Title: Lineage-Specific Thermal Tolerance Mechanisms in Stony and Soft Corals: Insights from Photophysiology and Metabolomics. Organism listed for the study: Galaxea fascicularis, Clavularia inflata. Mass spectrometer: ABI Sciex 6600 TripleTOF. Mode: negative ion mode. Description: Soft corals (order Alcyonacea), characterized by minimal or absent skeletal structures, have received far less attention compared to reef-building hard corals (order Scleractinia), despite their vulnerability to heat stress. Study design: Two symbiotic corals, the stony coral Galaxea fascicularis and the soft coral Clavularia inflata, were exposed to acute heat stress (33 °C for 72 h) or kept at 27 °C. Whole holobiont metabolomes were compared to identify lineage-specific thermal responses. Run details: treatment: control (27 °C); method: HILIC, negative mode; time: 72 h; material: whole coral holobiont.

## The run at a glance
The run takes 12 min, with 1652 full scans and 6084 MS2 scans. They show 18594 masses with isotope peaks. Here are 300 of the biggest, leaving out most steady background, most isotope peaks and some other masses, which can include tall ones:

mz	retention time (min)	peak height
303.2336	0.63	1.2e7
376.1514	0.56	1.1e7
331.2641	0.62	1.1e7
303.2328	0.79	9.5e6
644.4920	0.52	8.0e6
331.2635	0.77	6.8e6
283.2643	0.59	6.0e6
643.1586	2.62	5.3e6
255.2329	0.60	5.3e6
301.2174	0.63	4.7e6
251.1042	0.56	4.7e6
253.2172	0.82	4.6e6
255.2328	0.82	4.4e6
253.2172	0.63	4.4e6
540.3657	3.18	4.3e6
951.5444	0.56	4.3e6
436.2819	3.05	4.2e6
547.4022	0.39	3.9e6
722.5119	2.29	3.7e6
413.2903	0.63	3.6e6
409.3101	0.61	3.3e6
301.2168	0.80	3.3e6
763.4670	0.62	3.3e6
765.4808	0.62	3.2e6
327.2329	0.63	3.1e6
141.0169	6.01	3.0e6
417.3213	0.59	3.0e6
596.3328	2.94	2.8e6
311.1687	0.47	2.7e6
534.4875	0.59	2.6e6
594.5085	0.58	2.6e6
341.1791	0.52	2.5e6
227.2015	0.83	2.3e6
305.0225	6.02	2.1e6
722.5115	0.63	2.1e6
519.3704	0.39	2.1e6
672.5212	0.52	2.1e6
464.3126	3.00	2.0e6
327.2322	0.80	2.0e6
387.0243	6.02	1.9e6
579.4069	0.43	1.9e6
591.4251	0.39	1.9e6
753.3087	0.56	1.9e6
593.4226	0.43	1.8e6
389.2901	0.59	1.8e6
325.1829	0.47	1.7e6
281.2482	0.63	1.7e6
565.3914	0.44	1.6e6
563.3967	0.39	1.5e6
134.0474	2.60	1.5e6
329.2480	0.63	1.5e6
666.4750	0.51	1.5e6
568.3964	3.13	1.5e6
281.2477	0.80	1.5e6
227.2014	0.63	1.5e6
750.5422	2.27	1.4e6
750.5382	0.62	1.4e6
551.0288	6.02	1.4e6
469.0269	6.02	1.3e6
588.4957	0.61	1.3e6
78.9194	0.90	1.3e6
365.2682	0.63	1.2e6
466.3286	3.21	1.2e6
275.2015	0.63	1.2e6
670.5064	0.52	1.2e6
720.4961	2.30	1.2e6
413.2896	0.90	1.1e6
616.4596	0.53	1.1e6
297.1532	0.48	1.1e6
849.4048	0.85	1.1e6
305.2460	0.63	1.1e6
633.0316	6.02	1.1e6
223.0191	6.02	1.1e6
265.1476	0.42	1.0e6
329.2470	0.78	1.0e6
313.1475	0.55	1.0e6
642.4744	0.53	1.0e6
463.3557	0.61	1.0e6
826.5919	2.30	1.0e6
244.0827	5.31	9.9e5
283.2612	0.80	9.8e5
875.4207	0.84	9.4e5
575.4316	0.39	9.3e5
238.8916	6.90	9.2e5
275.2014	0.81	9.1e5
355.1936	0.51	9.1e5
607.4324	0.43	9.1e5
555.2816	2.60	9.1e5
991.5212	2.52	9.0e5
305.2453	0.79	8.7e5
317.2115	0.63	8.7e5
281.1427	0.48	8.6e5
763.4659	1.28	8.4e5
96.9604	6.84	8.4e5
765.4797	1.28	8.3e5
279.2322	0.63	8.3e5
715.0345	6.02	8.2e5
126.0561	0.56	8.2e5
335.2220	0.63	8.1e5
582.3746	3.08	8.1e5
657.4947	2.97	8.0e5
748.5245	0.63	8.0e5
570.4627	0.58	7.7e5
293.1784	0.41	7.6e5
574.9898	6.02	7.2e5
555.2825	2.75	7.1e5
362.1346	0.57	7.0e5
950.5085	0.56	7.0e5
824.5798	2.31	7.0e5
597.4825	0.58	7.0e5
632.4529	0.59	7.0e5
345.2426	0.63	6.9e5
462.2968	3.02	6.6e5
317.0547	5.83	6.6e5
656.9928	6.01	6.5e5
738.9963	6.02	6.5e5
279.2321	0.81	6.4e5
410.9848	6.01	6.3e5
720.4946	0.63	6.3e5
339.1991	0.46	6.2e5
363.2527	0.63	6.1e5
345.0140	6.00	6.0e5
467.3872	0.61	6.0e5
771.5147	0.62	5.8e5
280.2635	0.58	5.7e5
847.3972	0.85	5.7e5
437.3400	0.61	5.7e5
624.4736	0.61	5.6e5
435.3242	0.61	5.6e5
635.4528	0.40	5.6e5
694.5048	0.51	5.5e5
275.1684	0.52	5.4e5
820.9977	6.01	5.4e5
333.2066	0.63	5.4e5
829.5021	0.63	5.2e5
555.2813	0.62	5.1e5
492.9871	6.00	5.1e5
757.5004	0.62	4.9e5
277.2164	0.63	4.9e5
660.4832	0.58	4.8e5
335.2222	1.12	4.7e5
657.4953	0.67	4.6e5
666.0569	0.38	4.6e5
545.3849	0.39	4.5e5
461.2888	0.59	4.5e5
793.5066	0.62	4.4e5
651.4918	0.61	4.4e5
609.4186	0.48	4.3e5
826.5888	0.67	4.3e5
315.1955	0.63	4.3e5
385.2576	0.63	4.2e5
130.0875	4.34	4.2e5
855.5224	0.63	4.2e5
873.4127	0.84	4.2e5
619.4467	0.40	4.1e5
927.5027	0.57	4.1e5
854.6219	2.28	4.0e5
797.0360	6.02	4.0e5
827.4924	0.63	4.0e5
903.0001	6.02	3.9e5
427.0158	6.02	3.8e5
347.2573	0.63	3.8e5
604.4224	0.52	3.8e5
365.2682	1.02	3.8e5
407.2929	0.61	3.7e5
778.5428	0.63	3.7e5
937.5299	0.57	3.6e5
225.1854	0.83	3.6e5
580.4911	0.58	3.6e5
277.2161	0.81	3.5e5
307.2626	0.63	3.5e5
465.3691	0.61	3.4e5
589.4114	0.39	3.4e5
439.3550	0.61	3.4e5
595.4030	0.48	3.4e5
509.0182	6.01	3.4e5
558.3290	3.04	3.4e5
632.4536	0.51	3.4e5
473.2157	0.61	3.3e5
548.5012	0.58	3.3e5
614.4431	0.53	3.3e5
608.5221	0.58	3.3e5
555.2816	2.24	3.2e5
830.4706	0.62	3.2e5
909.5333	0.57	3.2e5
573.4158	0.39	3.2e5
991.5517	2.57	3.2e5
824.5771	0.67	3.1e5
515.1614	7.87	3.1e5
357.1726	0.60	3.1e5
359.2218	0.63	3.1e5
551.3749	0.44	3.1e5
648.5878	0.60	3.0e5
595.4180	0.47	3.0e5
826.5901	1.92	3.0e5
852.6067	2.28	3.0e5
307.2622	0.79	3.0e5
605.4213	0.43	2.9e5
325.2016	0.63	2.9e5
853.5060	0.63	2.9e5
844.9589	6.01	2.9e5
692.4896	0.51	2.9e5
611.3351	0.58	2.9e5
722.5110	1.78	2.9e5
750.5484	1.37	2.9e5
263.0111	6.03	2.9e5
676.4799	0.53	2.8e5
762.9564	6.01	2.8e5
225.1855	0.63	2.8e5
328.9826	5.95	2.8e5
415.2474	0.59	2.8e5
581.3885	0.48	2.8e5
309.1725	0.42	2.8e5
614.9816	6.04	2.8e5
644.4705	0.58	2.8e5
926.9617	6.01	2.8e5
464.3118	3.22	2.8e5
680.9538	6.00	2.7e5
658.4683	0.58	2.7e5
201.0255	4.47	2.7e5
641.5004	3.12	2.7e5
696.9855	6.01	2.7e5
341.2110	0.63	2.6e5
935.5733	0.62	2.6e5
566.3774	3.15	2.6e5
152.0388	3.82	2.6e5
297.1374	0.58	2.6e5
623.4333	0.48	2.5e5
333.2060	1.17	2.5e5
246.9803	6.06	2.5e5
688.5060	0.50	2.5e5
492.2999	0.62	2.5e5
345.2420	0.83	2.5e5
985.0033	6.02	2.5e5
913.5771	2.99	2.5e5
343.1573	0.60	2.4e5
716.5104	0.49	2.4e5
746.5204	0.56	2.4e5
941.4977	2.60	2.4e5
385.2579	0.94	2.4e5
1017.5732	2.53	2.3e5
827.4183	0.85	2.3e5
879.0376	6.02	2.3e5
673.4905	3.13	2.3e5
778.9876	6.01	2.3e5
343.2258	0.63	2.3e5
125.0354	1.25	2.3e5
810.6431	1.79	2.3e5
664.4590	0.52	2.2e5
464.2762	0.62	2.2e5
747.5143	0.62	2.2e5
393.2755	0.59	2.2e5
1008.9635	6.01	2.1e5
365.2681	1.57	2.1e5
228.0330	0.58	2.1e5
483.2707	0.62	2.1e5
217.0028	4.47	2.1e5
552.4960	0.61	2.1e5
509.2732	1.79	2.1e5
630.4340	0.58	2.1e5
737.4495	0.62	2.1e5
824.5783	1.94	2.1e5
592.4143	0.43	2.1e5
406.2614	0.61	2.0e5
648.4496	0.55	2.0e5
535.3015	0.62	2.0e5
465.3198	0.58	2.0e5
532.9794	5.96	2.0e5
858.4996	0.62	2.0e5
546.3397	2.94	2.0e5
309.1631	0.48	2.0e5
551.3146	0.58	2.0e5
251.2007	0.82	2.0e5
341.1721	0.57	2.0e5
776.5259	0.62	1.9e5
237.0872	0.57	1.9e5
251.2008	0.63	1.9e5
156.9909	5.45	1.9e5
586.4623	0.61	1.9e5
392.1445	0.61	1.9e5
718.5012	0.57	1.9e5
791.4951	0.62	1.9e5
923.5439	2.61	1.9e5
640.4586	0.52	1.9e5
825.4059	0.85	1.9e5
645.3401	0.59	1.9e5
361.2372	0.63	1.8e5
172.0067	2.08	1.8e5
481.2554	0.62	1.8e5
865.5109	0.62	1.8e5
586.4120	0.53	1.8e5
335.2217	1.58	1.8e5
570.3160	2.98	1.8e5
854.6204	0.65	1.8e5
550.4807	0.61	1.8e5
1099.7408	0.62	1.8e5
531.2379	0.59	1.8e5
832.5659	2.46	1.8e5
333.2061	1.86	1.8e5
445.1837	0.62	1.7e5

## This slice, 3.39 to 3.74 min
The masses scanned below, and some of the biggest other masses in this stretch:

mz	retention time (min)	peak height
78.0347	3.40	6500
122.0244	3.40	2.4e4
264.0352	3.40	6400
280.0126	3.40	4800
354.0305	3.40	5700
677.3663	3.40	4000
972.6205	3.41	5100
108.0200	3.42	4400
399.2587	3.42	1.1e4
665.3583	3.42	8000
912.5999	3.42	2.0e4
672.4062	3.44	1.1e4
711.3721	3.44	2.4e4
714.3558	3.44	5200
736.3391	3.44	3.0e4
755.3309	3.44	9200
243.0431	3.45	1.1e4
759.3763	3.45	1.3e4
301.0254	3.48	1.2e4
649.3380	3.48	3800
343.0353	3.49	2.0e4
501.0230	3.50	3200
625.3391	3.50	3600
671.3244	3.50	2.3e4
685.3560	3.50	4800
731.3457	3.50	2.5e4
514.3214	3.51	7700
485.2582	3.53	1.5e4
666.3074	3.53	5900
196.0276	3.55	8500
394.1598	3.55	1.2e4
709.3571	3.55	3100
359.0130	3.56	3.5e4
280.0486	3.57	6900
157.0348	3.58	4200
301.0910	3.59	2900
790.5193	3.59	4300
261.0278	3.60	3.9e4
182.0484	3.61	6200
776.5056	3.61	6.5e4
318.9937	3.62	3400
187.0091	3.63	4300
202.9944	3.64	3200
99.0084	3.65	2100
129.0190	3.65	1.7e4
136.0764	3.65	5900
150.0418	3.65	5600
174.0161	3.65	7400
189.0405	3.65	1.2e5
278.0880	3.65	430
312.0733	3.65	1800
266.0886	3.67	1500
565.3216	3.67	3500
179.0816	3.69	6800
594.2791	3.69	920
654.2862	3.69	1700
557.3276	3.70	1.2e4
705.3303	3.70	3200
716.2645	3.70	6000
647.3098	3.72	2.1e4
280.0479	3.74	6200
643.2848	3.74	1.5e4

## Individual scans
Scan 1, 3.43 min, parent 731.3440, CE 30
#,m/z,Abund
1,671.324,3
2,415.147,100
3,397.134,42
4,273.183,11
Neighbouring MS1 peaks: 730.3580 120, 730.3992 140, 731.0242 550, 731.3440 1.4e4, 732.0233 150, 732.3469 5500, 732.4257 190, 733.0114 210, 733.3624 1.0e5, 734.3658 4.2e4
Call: Tentative composition C35H55O16-. (p = 0.65).
Annotated peaks: 397.134 = C15H25O12-; 415.147 = C15H27O13-

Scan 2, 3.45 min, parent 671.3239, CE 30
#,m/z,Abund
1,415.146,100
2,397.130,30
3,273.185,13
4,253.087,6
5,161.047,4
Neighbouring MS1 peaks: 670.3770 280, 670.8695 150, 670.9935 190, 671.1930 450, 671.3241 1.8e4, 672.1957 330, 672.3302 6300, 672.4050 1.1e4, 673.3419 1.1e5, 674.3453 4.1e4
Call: Tentative composition C33H51O14-.
Annotated peaks: 253.087 = C16H13O3-; 273.185 = C18H25O2-; 415.146 = C15H27O13-

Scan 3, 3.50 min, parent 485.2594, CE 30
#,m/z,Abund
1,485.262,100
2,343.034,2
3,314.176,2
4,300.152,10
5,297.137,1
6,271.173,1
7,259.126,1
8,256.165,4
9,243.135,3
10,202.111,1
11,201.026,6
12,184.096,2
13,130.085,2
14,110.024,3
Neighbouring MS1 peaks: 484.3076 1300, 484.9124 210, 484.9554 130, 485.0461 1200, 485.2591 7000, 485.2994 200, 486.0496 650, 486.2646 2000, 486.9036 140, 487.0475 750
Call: Tentative composition C22H37N4O8-. (p = 0.50).
Annotated peaks: 110.024 = C5H4NO2-; 184.096 = C7H12N4O2-•; 201.026 = C5H5N4O5-; 202.111 = C12H14N2O-•; 243.135 = C11H19N2O4-; 256.165 = C12H22N3O3-; 314.176 = C19H24NO3-; 485.262 = precursor

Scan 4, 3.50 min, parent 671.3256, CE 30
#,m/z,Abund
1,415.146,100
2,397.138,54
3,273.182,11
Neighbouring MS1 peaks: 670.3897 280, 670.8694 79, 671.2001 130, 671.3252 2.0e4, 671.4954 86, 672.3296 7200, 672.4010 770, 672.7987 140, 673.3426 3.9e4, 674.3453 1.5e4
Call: Tentative composition C33H51O14-.
Annotated peaks: 415.146 = C15H27O13-

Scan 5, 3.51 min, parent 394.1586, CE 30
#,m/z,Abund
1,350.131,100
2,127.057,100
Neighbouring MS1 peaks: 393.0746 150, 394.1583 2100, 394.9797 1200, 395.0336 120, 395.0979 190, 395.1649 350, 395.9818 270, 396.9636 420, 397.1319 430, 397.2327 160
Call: The ion is C18H24N3O7-. A better scan would help confirm this. Much of the strong signal is not assigned to this ion.

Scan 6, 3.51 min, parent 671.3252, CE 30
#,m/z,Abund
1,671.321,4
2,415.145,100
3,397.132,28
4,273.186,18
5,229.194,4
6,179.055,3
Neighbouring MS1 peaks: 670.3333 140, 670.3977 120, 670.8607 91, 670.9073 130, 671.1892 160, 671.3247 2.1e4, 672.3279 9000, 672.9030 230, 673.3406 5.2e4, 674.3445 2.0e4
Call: Tentative composition C33H51O14-.
Annotated peaks: 273.186 = C18H25O2-; 415.145 = C15H27O13-; 671.321 = precursor

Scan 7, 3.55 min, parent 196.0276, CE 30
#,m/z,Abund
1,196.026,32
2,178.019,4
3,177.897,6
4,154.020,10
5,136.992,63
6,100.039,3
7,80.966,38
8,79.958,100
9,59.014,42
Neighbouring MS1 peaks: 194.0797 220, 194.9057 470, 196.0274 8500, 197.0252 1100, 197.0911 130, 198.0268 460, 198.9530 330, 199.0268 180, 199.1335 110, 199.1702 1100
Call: Likely formula C5H11NO5S ([M-H]-, ion C5H10NO5S-). (p = 1.00). Class: Organic sulfonic acids and derivatives.
Candidates for C5H11NO5S [M-H]-, with the chance of each: CC(=O)NC(CO)CS(=O)(=O)O (in silico): 0.06; 3-[acetyl(hydroxy)amino]propane-1-sulfonic acid, CC(=O)N(O)CCCS(=O)(=O)O: 0.05; something else: 0.89
Annotated peaks: 59.014 = C2H3O2-; 80.966 = HO3S-; 136.992 = C3H5O4S-; 178.019 = C5H8NO4S-

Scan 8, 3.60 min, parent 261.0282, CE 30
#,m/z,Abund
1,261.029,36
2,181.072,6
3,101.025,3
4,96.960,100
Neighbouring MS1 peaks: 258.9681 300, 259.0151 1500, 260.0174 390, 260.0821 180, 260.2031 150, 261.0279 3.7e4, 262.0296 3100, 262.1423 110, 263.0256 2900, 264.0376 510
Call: Likely formula C6H14O9S ([M-H]-, ion C6H13O9S-). (p = 1.00). Class: Organic sulfuric acids and derivatives.
Candidates for C6H14O9S [M-H]-, with the chance of each: O=S(=O)(O)OCC(O)C(O)C(O)C(O)CO (in silico): 0.11; something else: 0.89
Annotated peaks: 96.960 = HO4S-; 181.072 = C6H13O6-; 261.029 = precursor

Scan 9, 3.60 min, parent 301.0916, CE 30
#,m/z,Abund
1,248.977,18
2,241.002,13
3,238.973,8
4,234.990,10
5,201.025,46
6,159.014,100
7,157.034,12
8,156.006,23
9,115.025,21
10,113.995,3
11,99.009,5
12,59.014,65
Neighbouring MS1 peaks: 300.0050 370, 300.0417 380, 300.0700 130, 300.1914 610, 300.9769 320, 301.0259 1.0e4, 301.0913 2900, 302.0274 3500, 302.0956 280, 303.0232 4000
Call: Tentative composition C13H17O8-. A better scan would help confirm this. (p = 0.79) The spectrum may be mixed.
Annotated peaks: 59.014 = C2H3O2-; 99.009 = C4H3O3-; 156.006 = C6H4O5-•

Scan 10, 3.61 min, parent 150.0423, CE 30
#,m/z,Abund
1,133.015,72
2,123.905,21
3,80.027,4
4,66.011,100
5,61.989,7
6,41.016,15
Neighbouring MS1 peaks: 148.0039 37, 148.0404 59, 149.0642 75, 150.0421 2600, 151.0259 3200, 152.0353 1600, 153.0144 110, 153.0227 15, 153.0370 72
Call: [M-H]- of C5H5N5O; best candidate, uncertain: guanine, Nc1nc(O)c2[nH]cnc2n1. (p = 0.68).
Candidates for C5H5N5O [M-H]-, with the chance of each: guanine, Nc1nc(O)c2[nH]cnc2n1: 0.68; 6-amino-9H-purin-1-ium-1-olate, Nc1c2nc[nH]c2nc[n+]1[O-]: 0.04; something else: 0.28

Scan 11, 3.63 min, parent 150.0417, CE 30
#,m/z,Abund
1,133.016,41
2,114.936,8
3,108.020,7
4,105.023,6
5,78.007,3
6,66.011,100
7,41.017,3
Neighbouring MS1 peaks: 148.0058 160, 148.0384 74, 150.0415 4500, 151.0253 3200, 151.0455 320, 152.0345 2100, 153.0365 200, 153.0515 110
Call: Formula C5H5N5O, ion [M-H]-. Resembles guanine (n1c[nH]c2c(=O)[nH]c(N)nc12) but not peak for peak; possibly an isomer. Class: Organoheterocyclic compounds / Imidazopyrimidines.
Annotated peaks: 108.020 = C4H2N3O-

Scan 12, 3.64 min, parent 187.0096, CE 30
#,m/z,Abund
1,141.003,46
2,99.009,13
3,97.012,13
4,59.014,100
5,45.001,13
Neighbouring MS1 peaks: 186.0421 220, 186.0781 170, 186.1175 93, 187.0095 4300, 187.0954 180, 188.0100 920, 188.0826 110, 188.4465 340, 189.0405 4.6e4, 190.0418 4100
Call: Not annotated.

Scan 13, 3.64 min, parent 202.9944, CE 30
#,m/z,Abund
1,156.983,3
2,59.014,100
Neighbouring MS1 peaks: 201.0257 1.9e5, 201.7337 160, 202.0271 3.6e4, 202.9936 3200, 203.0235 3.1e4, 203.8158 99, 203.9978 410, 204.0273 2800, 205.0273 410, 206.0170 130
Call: Candidate ion formulas, none certain: C6H7N2O2S2- 0.22. The spectrum may be mixed.

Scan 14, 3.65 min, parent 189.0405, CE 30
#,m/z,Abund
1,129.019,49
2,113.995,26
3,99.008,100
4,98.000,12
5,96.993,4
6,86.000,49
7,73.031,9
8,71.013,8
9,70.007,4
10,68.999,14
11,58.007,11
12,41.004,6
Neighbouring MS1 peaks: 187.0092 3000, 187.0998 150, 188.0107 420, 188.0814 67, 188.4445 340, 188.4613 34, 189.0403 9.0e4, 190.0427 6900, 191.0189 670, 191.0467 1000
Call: The ion is C7H9O6-. (p = 0.91).
Annotated peaks: 41.004 = C2HO-; 68.999 = C3HO2-; 71.013 = C3H3O2-; 98.000 = C4H2O3-•; 99.008 = C4H3O3-; 113.995 = C4H2O4-•; 129.019 = C5H5O4-

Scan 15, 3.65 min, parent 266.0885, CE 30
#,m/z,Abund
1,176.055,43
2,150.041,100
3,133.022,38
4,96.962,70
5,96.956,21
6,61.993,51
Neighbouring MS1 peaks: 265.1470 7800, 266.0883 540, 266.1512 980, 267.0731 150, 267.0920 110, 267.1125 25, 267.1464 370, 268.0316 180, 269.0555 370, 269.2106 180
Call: The ion is C10H12N5O4-. A better scan would help confirm this. Much of the strong signal is not assigned to this ion. The spectrum may be mixed.

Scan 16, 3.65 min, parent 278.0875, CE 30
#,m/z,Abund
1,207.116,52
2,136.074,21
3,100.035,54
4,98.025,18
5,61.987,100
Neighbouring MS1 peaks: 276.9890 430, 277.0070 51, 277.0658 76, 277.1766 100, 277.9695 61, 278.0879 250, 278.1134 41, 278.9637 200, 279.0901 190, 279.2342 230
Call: Losses from the precursor: C6H12O6 to 98.025. Fragments with one fitting formula: 98.025 C4H4NO2-.

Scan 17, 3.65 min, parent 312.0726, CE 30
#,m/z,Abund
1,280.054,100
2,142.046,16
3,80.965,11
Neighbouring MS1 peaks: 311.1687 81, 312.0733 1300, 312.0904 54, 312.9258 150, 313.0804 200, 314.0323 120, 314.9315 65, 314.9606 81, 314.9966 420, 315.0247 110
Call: Tentative composition C10H18NO8S-. A better scan would help confirm this. Much of the strong signal is not assigned to this ion.

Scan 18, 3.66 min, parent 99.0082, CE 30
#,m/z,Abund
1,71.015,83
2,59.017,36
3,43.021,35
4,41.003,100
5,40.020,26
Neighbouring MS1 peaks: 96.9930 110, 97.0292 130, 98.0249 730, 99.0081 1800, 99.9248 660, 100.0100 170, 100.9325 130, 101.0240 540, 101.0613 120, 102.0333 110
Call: Elutes with scan 14, which has this ion among its fragments, so it may be a piece broken off in the ion source. Without that clue: Likely formula C4H4O3 ([M-H]-, ion C4H3O3-). (p = 0.88).
Annotated peaks: 41.003 = C2HO-; 71.015 = C3H3O2-

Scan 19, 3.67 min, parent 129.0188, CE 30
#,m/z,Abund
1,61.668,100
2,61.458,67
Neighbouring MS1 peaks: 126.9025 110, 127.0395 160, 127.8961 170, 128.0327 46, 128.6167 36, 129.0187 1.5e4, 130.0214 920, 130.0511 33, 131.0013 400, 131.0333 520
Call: Comes out with scan 14, whose fragments include this mass, so it may be a piece broken off in the ion source. Without that clue: Tentative composition C5H5O4-. Another ion of the same compound would help confirm this. Much of the strong signal is not assigned to this ion.

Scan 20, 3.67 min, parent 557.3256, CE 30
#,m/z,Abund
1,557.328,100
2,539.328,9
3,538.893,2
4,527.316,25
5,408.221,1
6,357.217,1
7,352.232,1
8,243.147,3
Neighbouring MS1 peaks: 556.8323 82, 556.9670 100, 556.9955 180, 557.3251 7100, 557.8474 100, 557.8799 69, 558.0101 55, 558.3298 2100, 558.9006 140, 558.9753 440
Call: Likely formula C25H46N6O8 ([M-H]-, ion C25H45N6O8-). A better scan would help confirm this. (p = 0.75).
Annotated peaks: 527.316 = C24H43N6O7-; 557.328 = precursor

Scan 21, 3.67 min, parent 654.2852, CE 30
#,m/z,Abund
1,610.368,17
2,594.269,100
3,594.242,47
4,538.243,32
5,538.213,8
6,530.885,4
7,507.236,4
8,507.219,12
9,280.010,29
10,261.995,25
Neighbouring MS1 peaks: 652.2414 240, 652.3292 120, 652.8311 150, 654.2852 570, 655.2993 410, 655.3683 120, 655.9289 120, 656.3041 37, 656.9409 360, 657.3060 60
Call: Candidate ion formulas, none certain: C28H49NO14P- 0.12.

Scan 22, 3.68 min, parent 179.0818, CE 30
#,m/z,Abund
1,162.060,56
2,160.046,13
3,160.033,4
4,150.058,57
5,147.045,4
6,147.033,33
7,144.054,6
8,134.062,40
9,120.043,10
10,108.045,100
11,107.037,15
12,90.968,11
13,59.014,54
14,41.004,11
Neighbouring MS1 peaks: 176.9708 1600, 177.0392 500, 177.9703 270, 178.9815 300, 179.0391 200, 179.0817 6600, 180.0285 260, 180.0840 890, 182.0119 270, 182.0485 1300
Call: Likely formula C9H12N2O2 ([M-H]-, ion C9H11N2O2-). (p = 0.88).
Candidates for C9H12N2O2 [M-H]-, with the chance of each: 5-Hydroxykynurenamine, NCCC(=O)c1cc(O)ccc1N: 0.24; 3-Hydroxykynurenamine, NCCC(=O)c1cccc(O)c1N: 0.11; something else: 0.65
Annotated peaks: 41.004 = C2HO-; 59.014 = C2H3O2-; 107.037 = C6H5NO-•; 108.045 = C6H6NO-; 134.062 = C8H8NO-; 147.033 = C8H5NO2-•

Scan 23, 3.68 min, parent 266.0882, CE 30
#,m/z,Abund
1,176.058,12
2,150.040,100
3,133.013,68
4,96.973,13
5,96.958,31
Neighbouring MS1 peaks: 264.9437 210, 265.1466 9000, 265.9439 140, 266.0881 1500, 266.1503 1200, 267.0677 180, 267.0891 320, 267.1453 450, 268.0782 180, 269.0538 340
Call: Likely formula C10H13N5O4 ([M-H]-, ion C10H12N5O4-). (p = 0.92).
Candidates for C10H13N5O4 [M-H]-, with the chance of each: 2'-Deoxyguanosine, N=c1nc(O)c2ncn(C3CC(O)C(CO)O3)c2[nH]1: 0.30; Nc1nc2nn(C3CC(O)C(CO)O3)cc2c(=O)[nH]1: 0.07; Nc1nc2ncn(CCC(CO)C(=O)O)c2c(=O)[nH]1 (in silico): 0.03; something else: 0.60
Annotated peaks: 176.058 = C7H6N5O-

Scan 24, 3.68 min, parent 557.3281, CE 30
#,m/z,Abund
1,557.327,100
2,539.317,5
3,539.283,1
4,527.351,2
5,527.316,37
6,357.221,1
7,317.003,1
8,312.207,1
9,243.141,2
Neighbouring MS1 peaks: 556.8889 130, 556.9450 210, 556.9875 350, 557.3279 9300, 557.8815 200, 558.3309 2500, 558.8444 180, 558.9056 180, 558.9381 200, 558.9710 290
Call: Likely formula C25H46N6O8 ([M-H]-, ion C25H45N6O8-). (p = 0.79).
Annotated peaks: 527.316 = C24H43N6O7-; 539.317 = C25H43N6O7-; 557.327 = precursor

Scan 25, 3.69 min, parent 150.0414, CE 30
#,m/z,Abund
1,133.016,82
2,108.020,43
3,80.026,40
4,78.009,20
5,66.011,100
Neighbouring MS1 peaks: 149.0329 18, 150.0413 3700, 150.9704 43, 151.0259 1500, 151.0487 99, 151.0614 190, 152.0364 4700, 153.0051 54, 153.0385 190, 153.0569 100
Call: [M-H]- of C5H5N5O; best candidate, uncertain: guanine, Nc1nc(O)c2[nH]cnc2n1. (p = 0.54).
Candidates for C5H5N5O [M-H]-, with the chance of each: guanine, Nc1nc(O)c2[nH]cnc2n1: 0.54; 6-amino-1,4-dihydroimidazo[4,5-b]pyrazin-5-one, Nc1nc2[nH]cnc2[nH]c1=O: 0.04; 6-amino-9H-purin-1-ium-1-olate, Nc1c2nc[nH]c2nc[n+]1[O-]: 0.03; something else: 0.39
Annotated peaks: 78.009 = C3N3-; 80.026 = C3H2N3-; 108.020 = C4H2N3O-

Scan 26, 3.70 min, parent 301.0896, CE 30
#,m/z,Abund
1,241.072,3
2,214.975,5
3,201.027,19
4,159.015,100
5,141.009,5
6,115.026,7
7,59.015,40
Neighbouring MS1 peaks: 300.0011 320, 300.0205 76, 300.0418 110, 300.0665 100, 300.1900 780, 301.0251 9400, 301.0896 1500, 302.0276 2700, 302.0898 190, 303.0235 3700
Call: Tentative composition C13H17O8-. A better scan would help confirm this. (p = 0.79) The spectrum may be mixed.

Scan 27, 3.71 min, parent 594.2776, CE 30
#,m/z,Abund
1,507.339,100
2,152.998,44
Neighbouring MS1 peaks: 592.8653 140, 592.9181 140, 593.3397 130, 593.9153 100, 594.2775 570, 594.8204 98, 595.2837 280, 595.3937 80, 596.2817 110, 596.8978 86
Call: The ion is C28H46NNaO9P-. Another ion of the same compound would help confirm this.

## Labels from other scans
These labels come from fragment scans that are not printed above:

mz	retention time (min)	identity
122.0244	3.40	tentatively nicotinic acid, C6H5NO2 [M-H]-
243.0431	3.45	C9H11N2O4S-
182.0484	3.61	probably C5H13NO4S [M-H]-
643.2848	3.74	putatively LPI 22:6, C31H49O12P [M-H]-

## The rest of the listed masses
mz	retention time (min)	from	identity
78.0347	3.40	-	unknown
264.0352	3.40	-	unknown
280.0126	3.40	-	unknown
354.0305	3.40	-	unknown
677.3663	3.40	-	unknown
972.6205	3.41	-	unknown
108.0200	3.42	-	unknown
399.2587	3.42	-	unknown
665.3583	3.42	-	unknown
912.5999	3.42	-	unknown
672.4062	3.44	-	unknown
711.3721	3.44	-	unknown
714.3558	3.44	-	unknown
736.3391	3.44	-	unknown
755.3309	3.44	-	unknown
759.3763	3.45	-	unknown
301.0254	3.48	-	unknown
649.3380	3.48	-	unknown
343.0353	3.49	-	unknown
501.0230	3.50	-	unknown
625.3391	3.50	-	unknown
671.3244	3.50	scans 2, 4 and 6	tentatively C33H51O14-
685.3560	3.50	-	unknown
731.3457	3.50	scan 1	tentatively C35H55O16-
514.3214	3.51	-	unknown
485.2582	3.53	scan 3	tentatively C22H37N4O8-
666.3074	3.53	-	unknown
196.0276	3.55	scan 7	probably C5H11NO5S [M-H]-
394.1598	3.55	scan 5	probably C18H24N3O7- (the spectrum may be mixed)
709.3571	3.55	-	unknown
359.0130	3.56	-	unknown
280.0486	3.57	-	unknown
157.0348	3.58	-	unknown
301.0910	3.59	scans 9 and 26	tentatively C13H17O8- (the spectrum may be mixed)
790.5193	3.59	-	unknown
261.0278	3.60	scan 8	probably C6H14O9S [M-H]-
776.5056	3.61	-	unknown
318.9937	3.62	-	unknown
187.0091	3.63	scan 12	unknown
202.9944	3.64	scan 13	unknown
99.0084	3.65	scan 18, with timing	C4H3O3-, probably an in-source fragment of the molecule that gives 189.0405 (C7H9O6-)
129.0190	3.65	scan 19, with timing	C5H5O4-, probably an in-source fragment of the molecule that gives 189.0405 (C7H9O6-)
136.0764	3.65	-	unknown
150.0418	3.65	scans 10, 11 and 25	tentatively guanine, C5H5N5O [M-H]-
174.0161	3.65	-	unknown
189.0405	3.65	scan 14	C7H9O6-
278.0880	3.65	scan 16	unknown
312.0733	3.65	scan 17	tentatively C10H18NO8S- (the spectrum may be mixed)
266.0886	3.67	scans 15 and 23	probably C10H13N5O4 [M-H]-
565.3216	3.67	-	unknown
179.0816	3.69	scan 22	probably C9H12N2O2 [M-H]-
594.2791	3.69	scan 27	probably C28H46NNaO9P-
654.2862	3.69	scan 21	unknown
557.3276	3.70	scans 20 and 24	probably C25H46N6O8 [M-H]-
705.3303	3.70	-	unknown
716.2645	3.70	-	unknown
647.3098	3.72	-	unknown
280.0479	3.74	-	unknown